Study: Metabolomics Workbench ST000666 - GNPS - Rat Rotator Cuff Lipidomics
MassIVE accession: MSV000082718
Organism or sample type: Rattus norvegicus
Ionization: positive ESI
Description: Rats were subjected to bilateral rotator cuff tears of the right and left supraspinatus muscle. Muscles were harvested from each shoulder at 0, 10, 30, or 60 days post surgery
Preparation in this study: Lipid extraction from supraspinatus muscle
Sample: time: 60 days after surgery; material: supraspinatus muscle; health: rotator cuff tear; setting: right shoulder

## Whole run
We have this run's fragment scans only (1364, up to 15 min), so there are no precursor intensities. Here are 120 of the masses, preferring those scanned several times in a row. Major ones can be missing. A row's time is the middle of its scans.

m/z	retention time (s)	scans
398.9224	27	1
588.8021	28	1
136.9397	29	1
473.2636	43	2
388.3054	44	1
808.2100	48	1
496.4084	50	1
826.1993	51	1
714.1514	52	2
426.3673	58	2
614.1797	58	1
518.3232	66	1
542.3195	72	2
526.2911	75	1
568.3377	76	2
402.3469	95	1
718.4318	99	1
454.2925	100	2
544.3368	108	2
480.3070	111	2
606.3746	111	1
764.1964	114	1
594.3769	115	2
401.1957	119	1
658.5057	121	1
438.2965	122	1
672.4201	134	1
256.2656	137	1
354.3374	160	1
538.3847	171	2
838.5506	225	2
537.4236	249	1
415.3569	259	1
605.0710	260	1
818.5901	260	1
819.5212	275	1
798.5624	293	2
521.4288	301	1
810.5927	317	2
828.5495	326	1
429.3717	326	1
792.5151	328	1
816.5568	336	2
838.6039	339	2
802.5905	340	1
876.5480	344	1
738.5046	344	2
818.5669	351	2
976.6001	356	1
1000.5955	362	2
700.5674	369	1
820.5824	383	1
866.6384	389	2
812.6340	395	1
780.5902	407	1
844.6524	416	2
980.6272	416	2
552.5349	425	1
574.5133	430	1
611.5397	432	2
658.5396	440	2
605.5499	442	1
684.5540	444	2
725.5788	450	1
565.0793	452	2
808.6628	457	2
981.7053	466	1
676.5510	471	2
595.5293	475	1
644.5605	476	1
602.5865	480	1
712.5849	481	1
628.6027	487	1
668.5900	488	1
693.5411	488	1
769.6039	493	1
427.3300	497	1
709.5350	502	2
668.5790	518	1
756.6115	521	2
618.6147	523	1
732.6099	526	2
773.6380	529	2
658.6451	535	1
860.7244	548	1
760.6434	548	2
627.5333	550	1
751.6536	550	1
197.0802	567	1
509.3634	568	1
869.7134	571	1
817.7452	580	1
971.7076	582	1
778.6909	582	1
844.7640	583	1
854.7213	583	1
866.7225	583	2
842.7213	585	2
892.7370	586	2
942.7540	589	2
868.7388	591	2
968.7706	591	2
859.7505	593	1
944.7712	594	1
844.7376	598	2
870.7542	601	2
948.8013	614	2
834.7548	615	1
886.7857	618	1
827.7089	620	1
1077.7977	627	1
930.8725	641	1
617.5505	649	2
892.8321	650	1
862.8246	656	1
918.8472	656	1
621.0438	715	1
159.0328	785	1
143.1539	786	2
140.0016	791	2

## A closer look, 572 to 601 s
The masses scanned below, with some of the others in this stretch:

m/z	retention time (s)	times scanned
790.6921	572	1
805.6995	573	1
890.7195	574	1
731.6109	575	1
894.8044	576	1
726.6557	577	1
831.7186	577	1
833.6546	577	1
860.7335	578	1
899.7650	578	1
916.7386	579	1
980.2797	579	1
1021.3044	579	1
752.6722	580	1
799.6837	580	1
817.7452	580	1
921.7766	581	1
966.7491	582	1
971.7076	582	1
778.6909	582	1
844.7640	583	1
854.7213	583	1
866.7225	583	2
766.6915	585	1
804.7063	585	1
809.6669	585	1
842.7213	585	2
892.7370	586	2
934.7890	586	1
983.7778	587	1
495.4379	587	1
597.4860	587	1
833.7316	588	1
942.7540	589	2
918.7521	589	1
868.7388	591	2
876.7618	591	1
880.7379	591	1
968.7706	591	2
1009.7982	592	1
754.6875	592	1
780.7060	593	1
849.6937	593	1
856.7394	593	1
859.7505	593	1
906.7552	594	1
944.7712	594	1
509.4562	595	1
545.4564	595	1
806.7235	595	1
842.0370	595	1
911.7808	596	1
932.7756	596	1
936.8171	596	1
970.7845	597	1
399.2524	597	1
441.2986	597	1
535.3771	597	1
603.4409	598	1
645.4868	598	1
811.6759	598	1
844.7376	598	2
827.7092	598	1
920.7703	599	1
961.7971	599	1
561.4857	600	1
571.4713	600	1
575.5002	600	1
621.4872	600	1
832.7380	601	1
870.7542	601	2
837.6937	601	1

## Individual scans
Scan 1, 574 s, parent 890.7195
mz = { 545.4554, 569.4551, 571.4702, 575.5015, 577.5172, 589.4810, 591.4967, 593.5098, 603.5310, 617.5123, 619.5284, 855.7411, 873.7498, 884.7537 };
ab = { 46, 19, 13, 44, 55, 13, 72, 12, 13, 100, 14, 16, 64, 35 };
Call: Tentative composition C57H96NO6+.
Peak assignments:
- 545.4554 = C35H61O4+
- 569.4551 = C37H61O4+
- 571.4702 = C37H63O4+
- 575.5015 = C37H67O4+
- 577.5172 = C37H69O4+
- 589.4810 = C37H65O5+
- 591.4967 = C37H67O5+
- 593.5098 = C37H69O5+
- 603.5310 = C39H71O4+
- 617.5123 = C39H69O5+
- 619.5284 = C39H71O5+

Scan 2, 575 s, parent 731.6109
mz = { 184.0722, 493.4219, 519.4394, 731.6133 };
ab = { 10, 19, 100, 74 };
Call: Tentative composition C44H84NaO6+.

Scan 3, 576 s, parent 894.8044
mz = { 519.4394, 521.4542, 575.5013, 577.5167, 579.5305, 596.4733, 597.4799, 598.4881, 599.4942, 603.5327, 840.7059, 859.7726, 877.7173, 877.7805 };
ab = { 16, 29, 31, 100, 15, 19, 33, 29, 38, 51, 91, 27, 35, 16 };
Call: Tentative composition C55H106NO7+. The selected precursor is its M+2 isotope peak.

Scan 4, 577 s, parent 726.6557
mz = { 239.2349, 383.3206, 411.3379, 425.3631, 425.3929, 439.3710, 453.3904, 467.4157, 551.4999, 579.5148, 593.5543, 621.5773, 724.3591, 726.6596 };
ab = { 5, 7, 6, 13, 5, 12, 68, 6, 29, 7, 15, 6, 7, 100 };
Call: Tentative composition C44H88NO6+.

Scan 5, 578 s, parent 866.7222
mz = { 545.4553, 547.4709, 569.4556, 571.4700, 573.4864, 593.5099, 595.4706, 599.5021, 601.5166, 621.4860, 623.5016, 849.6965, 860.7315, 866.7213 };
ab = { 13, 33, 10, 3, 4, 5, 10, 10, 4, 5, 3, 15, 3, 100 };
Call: Lipid: TG 52:7 (C55H92O6, [M+NH4]+).
Peak assignments:
- 545.4553 = C35H61O4+
- 547.4709 = C35H63O4+
- 569.4556 = C37H61O4+
- 571.4700 = C37H63O4+
- 573.4864 = C37H65O4+
- 593.5099 = C37H69O5+
- 595.4706 = C39H63O4+
- 599.5021 = C39H67O4+
- 601.5166 = C39H69O4+
- 621.4860 = C41H65O4+
- 623.5016 = C41H67O4+
- 849.6965 = C55H93O6+ loss of NH3
- 866.7213 = C55H96NO6+ precursor

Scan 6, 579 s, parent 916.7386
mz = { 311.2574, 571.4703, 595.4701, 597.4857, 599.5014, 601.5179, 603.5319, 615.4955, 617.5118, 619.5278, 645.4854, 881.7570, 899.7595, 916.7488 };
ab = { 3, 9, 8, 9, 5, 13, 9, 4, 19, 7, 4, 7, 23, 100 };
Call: [M+NH4]+ of TG 56:10, C59H94O6 (rule-based lipid annotation).
Peak assignments:
- 311.2574 = C19H35O3+
- 571.4703 = C37H63O4+
- 595.4701 = C39H63O4+
- 597.4857 = C39H65O4+
- 599.5014 = C39H67O4+
- 601.5179 = C39H69O4+
- 603.5319 = C39H71O4+
- 615.4955 = C39H67O5+
- 617.5118 = C39H69O5+
- 619.5278 = C39H71O5+
- 645.4854 = C43H65O4+
- 916.7488 = C59H98NO6+ precursor

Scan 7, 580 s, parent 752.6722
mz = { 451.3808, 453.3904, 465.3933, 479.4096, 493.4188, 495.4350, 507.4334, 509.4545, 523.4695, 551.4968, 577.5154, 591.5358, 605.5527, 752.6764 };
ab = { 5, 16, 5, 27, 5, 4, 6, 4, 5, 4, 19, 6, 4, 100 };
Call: triacylglycerol; TG 43:1; C46H86O6; [M+NH4]+.
Peak assignments:
- 465.3933 = C29H53O4+
- 479.4096 = C30H55O4+
- 509.4545 = C32H61O4+
- 523.4695 = C33H63O4+
- 577.5154 = C37H69O4+
- 591.5358 = C38H71O4+
- 605.5527 = C39H73O4+
- 752.6764 = C46H90NO6+ precursor

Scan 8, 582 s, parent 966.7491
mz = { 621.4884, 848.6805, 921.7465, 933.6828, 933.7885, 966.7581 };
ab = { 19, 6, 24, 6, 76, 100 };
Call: Lipid: TG 60:13 (C63H96O6, [M+NH4]+).
Peak assignments:
- 621.4884 = C41H65O4+
- 966.7581 = C63H100NO6+ precursor

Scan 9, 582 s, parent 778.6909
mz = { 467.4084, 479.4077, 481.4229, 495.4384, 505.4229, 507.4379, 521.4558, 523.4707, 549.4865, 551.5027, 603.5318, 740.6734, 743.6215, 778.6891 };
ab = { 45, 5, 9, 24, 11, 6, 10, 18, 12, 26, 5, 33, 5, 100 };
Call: Composition C48H92NO6+; not identified further. Confidence 0.93. Likely class: Glycerolipids.
Peak assignments:
- 467.4084 = C29H55O4+
- 479.4077 = C30H55O4+
- 481.4229 = C30H57O4+
- 495.4384 = C31H59O4+
- 505.4229 = C32H57O4+
- 507.4379 = C32H59O4+
- 521.4558 = C33H61O4+
- 523.4707 = C33H63O4+
- 549.4865 = C35H65O4+
- 551.5027 = C35H67O4+
- 603.5318 = C39H71O4+
- 740.6734 = C45H90NO6+ loss of C3H2
- 778.6891 = C48H92NO6+ precursor

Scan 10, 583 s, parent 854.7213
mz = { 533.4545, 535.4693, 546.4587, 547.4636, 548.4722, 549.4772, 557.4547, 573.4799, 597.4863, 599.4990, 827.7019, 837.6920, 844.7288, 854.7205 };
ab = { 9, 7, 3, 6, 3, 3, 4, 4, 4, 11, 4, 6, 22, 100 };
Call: triacylglycerol; TG 51:6; C54H92O6; [M+NH4]+.
Peak assignments:
- 533.4545 = C34H61O4+
- 535.4693 = C34H63O4+
- 549.4772 = C34H63NO4+•
- 557.4547 = C36H61O4+
- 597.4863 = C39H65O4+
- 599.4990 = C39H67O4+
- 827.7019 = C52H93NO6+•
- 837.6920 = C54H93O6+ loss of NH3
- 854.7205 = C54H96NO6+ precursor

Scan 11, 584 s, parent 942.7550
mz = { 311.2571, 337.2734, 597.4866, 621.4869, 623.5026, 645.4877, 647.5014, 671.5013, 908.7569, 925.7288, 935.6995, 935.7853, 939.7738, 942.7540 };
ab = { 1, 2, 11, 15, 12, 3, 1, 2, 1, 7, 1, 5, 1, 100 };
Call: triacylglycerol; TG 58:11; C61H96O6; [M+NH4]+.
Peak assignments:
- 311.2571 = C19H35O3+
- 337.2734 = C21H37O3+
- 597.4866 = C39H65O4+
- 621.4869 = C41H65O4+
- 623.5026 = C41H67O4+
- 645.4877 = C43H65O4+
- 647.5014 = C43H67O4+
- 671.5013 = C45H67O4+
- 925.7288 = C61H97O6+ loss of NH3
- 942.7540 = C61H100NO6+ precursor

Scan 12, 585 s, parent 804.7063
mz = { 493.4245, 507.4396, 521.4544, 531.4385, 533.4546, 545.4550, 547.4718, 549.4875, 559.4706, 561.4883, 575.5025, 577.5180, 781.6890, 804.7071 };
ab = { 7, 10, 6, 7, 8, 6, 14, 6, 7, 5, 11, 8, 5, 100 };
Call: triacylglycerol; TG 47:3; C50H90O6; [M+NH4]+.
Peak assignments:
- 493.4245 = C31H57O4+
- 507.4396 = C32H59O4+
- 521.4544 = C33H61O4+
- 531.4385 = C34H59O4+
- 533.4546 = C34H61O4+
- 545.4550 = C35H61O4+
- 547.4718 = C35H63O4+
- 549.4875 = C35H65O4+
- 559.4706 = C36H63O4+
- 561.4883 = C36H65O4+
- 575.5025 = C37H67O4+
- 577.5180 = C37H69O4+
- 804.7071 = C50H94NO6+ precursor

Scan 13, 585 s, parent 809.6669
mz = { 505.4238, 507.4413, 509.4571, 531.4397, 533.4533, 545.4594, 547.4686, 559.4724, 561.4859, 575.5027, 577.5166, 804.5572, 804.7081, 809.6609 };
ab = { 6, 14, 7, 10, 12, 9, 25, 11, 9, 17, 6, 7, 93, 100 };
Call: Appears at about the same time as scan 12, and the two masses fit one molecule, C50H90O6, as [M+NH4]+ there and [M+Na]+ here. That would make the ion C50H90NaO6+.

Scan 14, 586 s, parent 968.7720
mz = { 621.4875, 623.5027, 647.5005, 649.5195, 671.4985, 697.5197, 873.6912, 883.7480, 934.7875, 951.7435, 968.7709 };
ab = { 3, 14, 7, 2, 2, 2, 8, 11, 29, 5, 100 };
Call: Lipid: TG 60:12 (C63H98O6, [M+NH4]+). Only the total of carbons and double bonds is known.
Peak assignments:
- 621.4875 = C41H65O4+
- 623.5027 = C41H67O4+
- 647.5005 = C43H67O4+
- 649.5195 = C43H69O4+
- 671.4985 = C45H67O4+
- 697.5197 = C47H69O4+
- 873.6912 = C57H93O6+ loss of C6H9N
- 883.7480 = C60H99O4+ loss of C3H3NO2
- 951.7435 = C63H99O6+ loss of NH3
- 968.7709 = C63H102NO6+ precursor

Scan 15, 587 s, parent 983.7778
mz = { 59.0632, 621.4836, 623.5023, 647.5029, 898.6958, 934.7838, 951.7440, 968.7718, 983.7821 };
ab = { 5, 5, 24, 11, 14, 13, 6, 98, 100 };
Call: Tentative composition C63H103N2O6+. This ion alone may not settle the call.

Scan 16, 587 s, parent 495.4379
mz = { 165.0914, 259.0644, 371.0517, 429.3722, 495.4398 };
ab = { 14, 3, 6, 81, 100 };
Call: Formula candidates: C31H59O4+ 0.30.

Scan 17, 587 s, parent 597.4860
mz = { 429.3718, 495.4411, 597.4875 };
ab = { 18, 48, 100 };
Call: Formula candidates: C39H65O4+ 0.55. The first would be C39H64O4 as [M+H]+. Assuming C39H65O4+: fragments: 495.4411 C31H59O4+, 429.3718 C29H49O2+.

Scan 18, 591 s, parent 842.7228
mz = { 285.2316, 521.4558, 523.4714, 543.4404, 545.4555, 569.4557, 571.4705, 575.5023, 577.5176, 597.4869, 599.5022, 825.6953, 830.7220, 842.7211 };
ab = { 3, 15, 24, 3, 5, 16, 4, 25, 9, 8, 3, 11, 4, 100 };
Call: triacylglycerol; TG 50:5; C53H92O6; [M+NH4]+.
Peak assignments:
- 521.4558 = C33H61O4+
- 523.4714 = C33H63O4+
- 543.4404 = C35H59O4+
- 545.4555 = C35H61O4+
- 569.4557 = C37H61O4+
- 571.4705 = C37H63O4+
- 575.5023 = C37H67O4+
- 577.5176 = C37H69O4+
- 597.4869 = C39H65O4+
- 599.5022 = C39H67O4+
- 825.6953 = C53H93O6+ loss of NH3
- 842.7211 = C53H96NO6+ precursor

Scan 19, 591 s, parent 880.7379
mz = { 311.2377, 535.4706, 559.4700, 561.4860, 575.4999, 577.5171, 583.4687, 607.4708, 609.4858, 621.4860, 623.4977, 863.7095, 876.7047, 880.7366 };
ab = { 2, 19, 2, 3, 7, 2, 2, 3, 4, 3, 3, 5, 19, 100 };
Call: [M+NH4]+ of TG 53:7, C56H94O6 (rule-based lipid annotation).
Peak assignments:
- 311.2377 = C22H31O+
- 535.4706 = C34H63O4+
- 559.4700 = C36H63O4+
- 561.4860 = C36H65O4+
- 575.4999 = C37H67O4+
- 577.5171 = C37H69O4+
- 583.4687 = C38H63O4+
- 607.4708 = C40H63O4+
- 609.4858 = C40H65O4+
- 621.4860 = C41H65O4+
- 863.7095 = C56H95O6+ loss of NH3
- 880.7366 = C56H98NO6+ precursor

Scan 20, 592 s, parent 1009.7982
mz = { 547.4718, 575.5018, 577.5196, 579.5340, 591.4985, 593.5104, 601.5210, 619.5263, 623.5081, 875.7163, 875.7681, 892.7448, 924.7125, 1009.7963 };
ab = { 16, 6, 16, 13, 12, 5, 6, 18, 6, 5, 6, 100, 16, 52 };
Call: Tentative composition C65H105N2O6+. This ion alone may not settle the call. Confidence 0.72.
Peak assignments:
- 577.5196 = C37H69O4+
- 579.5340 = C37H71O4+
- 591.4985 = C37H67O5+
- 875.7681 = C62H99O2+
- 892.7448 = C60H96N2O3+•
- 924.7125 = C60H94NO6+ loss of C5H11N
- 1009.7963 = C65H105N2O6+ precursor

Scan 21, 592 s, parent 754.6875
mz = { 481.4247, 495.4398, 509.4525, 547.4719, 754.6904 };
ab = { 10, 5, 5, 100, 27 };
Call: Tentative composition C46H92NO6+. This scan alone may not settle the call. Some main peaks are unassigned, so the spectrum may be mixed.

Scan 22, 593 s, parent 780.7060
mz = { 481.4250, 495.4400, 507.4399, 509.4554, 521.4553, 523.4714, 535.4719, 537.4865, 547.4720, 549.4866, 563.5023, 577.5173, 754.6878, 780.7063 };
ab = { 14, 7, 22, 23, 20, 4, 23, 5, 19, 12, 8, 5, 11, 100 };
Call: Composition C48H94NO6+; not identified further. Confidence 1.00. Likely class: Glycerolipids.
Peak assignments:
- 481.4250 = C30H57O4+
- 495.4400 = C31H59O4+
- 507.4399 = C32H59O4+
- 509.4554 = C32H61O4+
- 521.4553 = C33H61O4+
- 523.4714 = C33H63O4+
- 535.4719 = C34H63O4+
- 537.4865 = C34H65O4+
- 549.4866 = C35H65O4+
- 563.5023 = C36H67O4+
- 577.5173 = C37H69O4+
- 754.6878 = C46H92NO6+ loss of C2H2
- 780.7063 = C48H94NO6+ precursor

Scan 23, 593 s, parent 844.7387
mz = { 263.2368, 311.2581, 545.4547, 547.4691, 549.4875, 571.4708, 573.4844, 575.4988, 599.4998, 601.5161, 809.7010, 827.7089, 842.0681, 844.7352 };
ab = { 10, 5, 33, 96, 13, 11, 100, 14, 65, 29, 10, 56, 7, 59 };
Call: triacylglycerol; TG 50:4; C53H94O6; [M+NH4]+.
Peak assignments:
- 263.2368 = C18H31O+
- 311.2581 = C19H35O3+
- 545.4547 = C35H61O4+
- 547.4691 = C35H63O4+
- 549.4875 = C35H65O4+
- 571.4708 = C37H63O4+
- 573.4844 = C37H65O4+
- 599.4998 = C39H67O4+
- 601.5161 = C39H69O4+
- 809.7010 = C53H93O5+ loss of H2O + NH3
- 827.7089 = C53H95O6+ loss of NH3
- 844.7352 = C53H98NO6+ precursor

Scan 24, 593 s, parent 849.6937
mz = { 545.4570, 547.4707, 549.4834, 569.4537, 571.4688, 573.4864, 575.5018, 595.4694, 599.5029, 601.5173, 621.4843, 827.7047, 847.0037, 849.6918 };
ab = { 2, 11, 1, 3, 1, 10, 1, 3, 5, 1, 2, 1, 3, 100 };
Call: Tentative composition C53H94NaO6+.
Peak assignments:
- 545.4570 = C35H61O4+
- 549.4834 = C33H66NaO4+
- 621.4843 = C39H66NaO4+
- 849.6918 = C53H94NaO6+ precursor

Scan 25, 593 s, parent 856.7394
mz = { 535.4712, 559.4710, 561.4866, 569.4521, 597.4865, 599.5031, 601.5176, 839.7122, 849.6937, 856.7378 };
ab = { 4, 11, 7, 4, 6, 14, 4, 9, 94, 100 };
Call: Composition C54H98NO6+; not identified further.

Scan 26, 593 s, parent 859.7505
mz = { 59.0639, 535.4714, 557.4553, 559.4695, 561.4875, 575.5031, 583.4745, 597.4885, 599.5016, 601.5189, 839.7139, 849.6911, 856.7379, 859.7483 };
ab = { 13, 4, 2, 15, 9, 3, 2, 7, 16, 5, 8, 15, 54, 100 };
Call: Tentative composition C53H99N2O6+. This ion alone may not settle the call.

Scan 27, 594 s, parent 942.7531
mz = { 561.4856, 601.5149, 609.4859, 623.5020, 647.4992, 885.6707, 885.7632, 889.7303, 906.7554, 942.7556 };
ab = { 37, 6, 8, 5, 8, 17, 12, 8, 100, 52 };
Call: Tentative composition C61H100NO6+.

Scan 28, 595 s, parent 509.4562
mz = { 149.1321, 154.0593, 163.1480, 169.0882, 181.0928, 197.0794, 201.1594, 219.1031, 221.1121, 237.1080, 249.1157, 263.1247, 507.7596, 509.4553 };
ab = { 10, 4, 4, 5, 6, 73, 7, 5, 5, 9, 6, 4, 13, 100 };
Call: By mass alone: 163.1480 C12H19+, 149.1321 C11H17+.

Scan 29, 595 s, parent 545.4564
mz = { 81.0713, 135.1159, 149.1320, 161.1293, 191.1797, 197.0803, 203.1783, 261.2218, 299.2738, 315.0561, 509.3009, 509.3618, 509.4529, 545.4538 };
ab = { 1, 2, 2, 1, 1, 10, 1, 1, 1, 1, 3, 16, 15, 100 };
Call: By mass alone: 149.1320 C11H17+, 135.1159 C10H15+.

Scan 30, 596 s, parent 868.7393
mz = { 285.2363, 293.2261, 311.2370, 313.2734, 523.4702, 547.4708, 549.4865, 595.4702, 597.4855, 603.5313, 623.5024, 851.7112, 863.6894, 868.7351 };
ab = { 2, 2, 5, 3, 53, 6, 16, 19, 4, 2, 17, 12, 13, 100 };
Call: Lipid: TG 52:6 (C55H94O6, [M+NH4]+). Only the total of carbons and double bonds is known.
Peak assignments:
- 293.2261 = C22H29+
- 311.2370 = C22H31O+
- 313.2734 = C19H37O3+
- 523.4702 = C33H63O4+
- 547.4708 = C35H63O4+
- 549.4865 = C35H65O4+
- 595.4702 = C39H63O4+
- 597.4855 = C39H65O4+
- 603.5313 = C39H71O4+
- 623.5024 = C41H67O4+
- 851.7112 = C55H95O6+ loss of NH3
- 868.7351 = C55H98NO6+ precursor

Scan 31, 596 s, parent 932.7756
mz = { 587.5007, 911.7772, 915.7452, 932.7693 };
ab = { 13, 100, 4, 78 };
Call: Tentative composition C60H102NO6+. This scan alone may not settle the call. Some main peaks are unassigned, so the spectrum may be mixed.

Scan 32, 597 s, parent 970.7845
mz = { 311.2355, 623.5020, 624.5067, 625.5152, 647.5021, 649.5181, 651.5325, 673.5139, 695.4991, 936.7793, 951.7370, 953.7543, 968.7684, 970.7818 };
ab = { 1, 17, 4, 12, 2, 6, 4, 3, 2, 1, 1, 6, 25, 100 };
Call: Composition C63H104NO6+; not identified further. Confidence 1.00. Likely class: Glycerolipids.
Peak assignments:
- 311.2355 = C22H31O+
- 623.5020 = C41H67O4+
- 625.5152 = C41H69O4+
- 647.5021 = C43H67O4+
- 649.5181 = C43H69O4+
- 651.5325 = C43H71O4+
- 953.7543 = C63H101O6+ loss of NH3
- 970.7818 = C63H104NO6+ precursor

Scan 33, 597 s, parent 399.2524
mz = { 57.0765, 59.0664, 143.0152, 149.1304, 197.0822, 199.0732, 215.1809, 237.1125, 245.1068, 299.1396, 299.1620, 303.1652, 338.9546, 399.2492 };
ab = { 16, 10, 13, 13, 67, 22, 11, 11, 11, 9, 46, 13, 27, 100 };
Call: Tentative composition C18H40O7P+. This scan alone may not settle the call.

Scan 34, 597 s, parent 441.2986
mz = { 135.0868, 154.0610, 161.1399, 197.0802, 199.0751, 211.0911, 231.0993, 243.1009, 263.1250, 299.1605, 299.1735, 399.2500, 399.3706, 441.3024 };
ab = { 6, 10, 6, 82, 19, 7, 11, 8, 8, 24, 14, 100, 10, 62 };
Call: Neutral losses: C3H6 to 399.2500. By mass alone: 161.1399 C6H17N4O+.

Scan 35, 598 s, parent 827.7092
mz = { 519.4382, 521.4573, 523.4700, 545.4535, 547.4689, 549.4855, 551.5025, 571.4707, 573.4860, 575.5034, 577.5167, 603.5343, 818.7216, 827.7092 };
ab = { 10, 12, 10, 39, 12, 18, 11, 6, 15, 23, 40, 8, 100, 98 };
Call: Elutes with scan 23, and the two masses fit one molecule, C53H94O6, as [M+NH4]+ there and [M+H]+ here. The ion is then C53H95O6+.
Peak assignments:
- 519.4382 = C33H59O4+
- 521.4573 = C33H61O4+
- 523.4700 = C33H63O4+
- 545.4535 = C35H61O4+
- 547.4689 = C35H63O4+
- 549.4855 = C35H65O4+
- 551.5025 = C35H67O4+
- 571.4707 = C37H63O4+
- 573.4860 = C37H65O4+
- 575.5034 = C37H67O4+
- 577.5167 = C37H69O4+
- 603.5343 = C39H71O4+
- 827.7092 = C53H95O6+ precursor

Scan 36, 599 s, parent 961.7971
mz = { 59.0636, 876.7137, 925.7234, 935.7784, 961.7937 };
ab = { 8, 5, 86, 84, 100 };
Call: Composition C61H105N2O6+; not identified further. This ion alone may not settle the call.

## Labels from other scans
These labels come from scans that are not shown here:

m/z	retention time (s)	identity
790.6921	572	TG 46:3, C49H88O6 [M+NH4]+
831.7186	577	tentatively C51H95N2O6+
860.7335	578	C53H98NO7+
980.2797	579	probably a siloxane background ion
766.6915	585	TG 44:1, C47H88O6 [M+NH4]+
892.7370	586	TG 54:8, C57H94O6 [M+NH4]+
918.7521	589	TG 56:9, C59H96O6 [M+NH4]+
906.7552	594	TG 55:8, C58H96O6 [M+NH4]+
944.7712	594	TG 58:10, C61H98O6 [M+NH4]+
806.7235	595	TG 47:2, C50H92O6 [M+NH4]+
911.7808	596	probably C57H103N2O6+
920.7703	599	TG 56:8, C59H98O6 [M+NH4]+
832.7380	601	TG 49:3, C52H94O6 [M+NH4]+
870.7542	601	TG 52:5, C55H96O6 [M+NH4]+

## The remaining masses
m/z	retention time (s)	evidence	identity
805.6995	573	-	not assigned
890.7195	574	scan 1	tentatively C57H96NO6+
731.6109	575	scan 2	tentatively C44H84NaO6+
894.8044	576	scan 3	perhaps an isotope peak of C55H106NO7+
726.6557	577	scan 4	tentatively C44H88NO6+
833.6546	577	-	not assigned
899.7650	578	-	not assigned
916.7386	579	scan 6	TG 56:10, C59H94O6 [M+NH4]+
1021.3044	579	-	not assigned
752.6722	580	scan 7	TG 43:1, C46H86O6 [M+NH4]+
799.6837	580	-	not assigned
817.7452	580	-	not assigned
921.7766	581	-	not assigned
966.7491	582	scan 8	TG 60:13, C63H96O6 [M+NH4]+
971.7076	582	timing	probably [M+Na]+ of the molecule that gives 966.7491 (TG 60:13)
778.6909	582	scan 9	C48H92NO6+
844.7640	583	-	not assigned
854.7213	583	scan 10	TG 51:6, C54H92O6 [M+NH4]+
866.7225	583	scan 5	TG 52:7, C55H92O6 [M+NH4]+
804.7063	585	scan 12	TG 47:3, C50H90O6 [M+NH4]+
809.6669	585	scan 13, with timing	probably [M+Na]+ of the molecule that gives 804.7063 (TG 47:3)
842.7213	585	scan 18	TG 50:5, C53H92O6 [M+NH4]+
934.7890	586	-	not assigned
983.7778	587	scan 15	tentatively C63H103N2O6+
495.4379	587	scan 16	not assigned
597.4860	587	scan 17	not assigned
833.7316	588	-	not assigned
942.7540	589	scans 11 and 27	TG 58:11, C61H96O6 [M+NH4]+
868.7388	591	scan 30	TG 52:6, C55H94O6 [M+NH4]+
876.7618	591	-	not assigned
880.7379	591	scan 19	TG 53:7, C56H94O6 [M+NH4]+
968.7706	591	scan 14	TG 60:12, C63H98O6 [M+NH4]+
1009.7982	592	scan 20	tentatively C65H105N2O6+
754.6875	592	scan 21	tentatively C46H92NO6+ (the spectrum may be mixed)
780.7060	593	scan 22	C48H94NO6+
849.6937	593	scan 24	tentatively C53H94NaO6+
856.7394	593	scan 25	probably C54H98NO6+
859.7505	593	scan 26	tentatively C53H99N2O6+
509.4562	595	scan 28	not assigned
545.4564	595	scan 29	not assigned
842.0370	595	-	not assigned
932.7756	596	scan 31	tentatively C60H102NO6+ (the spectrum may be mixed)
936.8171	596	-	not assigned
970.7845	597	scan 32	C63H104NO6+
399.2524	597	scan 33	tentatively C18H40O7P+
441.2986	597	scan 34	not assigned
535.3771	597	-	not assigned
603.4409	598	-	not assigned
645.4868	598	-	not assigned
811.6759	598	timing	probably [M+Na]+ of the molecule that gives 806.7235 (TG 47:2)
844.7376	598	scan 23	TG 50:4, C53H94O6 [M+NH4]+
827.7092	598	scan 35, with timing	probably [M+H]+ of the molecule that gives 844.7376 (TG 50:4)
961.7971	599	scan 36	probably C61H105N2O6+
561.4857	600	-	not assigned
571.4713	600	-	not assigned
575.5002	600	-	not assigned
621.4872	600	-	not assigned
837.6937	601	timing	probably [M+Na]+ of the molecule that gives 832.7380 (TG 49:3)

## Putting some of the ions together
- At 582 s, 2 masses probably come from one molecule, TG 60:13 (C63H96O6): 966.7491 [M+NH4]+ and 971.7076 [M+Na]+.
- At 585 s, 2 masses probably come from one molecule, TG 47:3 (C50H90O6): 804.7063 [M+NH4]+ and 809.6669 [M+Na]+.
- At 595 s, 2 masses probably come from one molecule, TG 47:2 (C50H92O6): 806.7235 [M+NH4]+ and 811.6759 [M+Na]+.
- At 598 s, 2 masses probably come from one molecule, TG 50:4 (C53H94O6): 844.7376 [M+NH4]+ and 827.7092 [M+H]+.
- At 601 s, 2 masses probably come from one molecule, TG 49:3 (C52H94O6): 832.7380 [M+NH4]+ and 837.6937 [M+Na]+.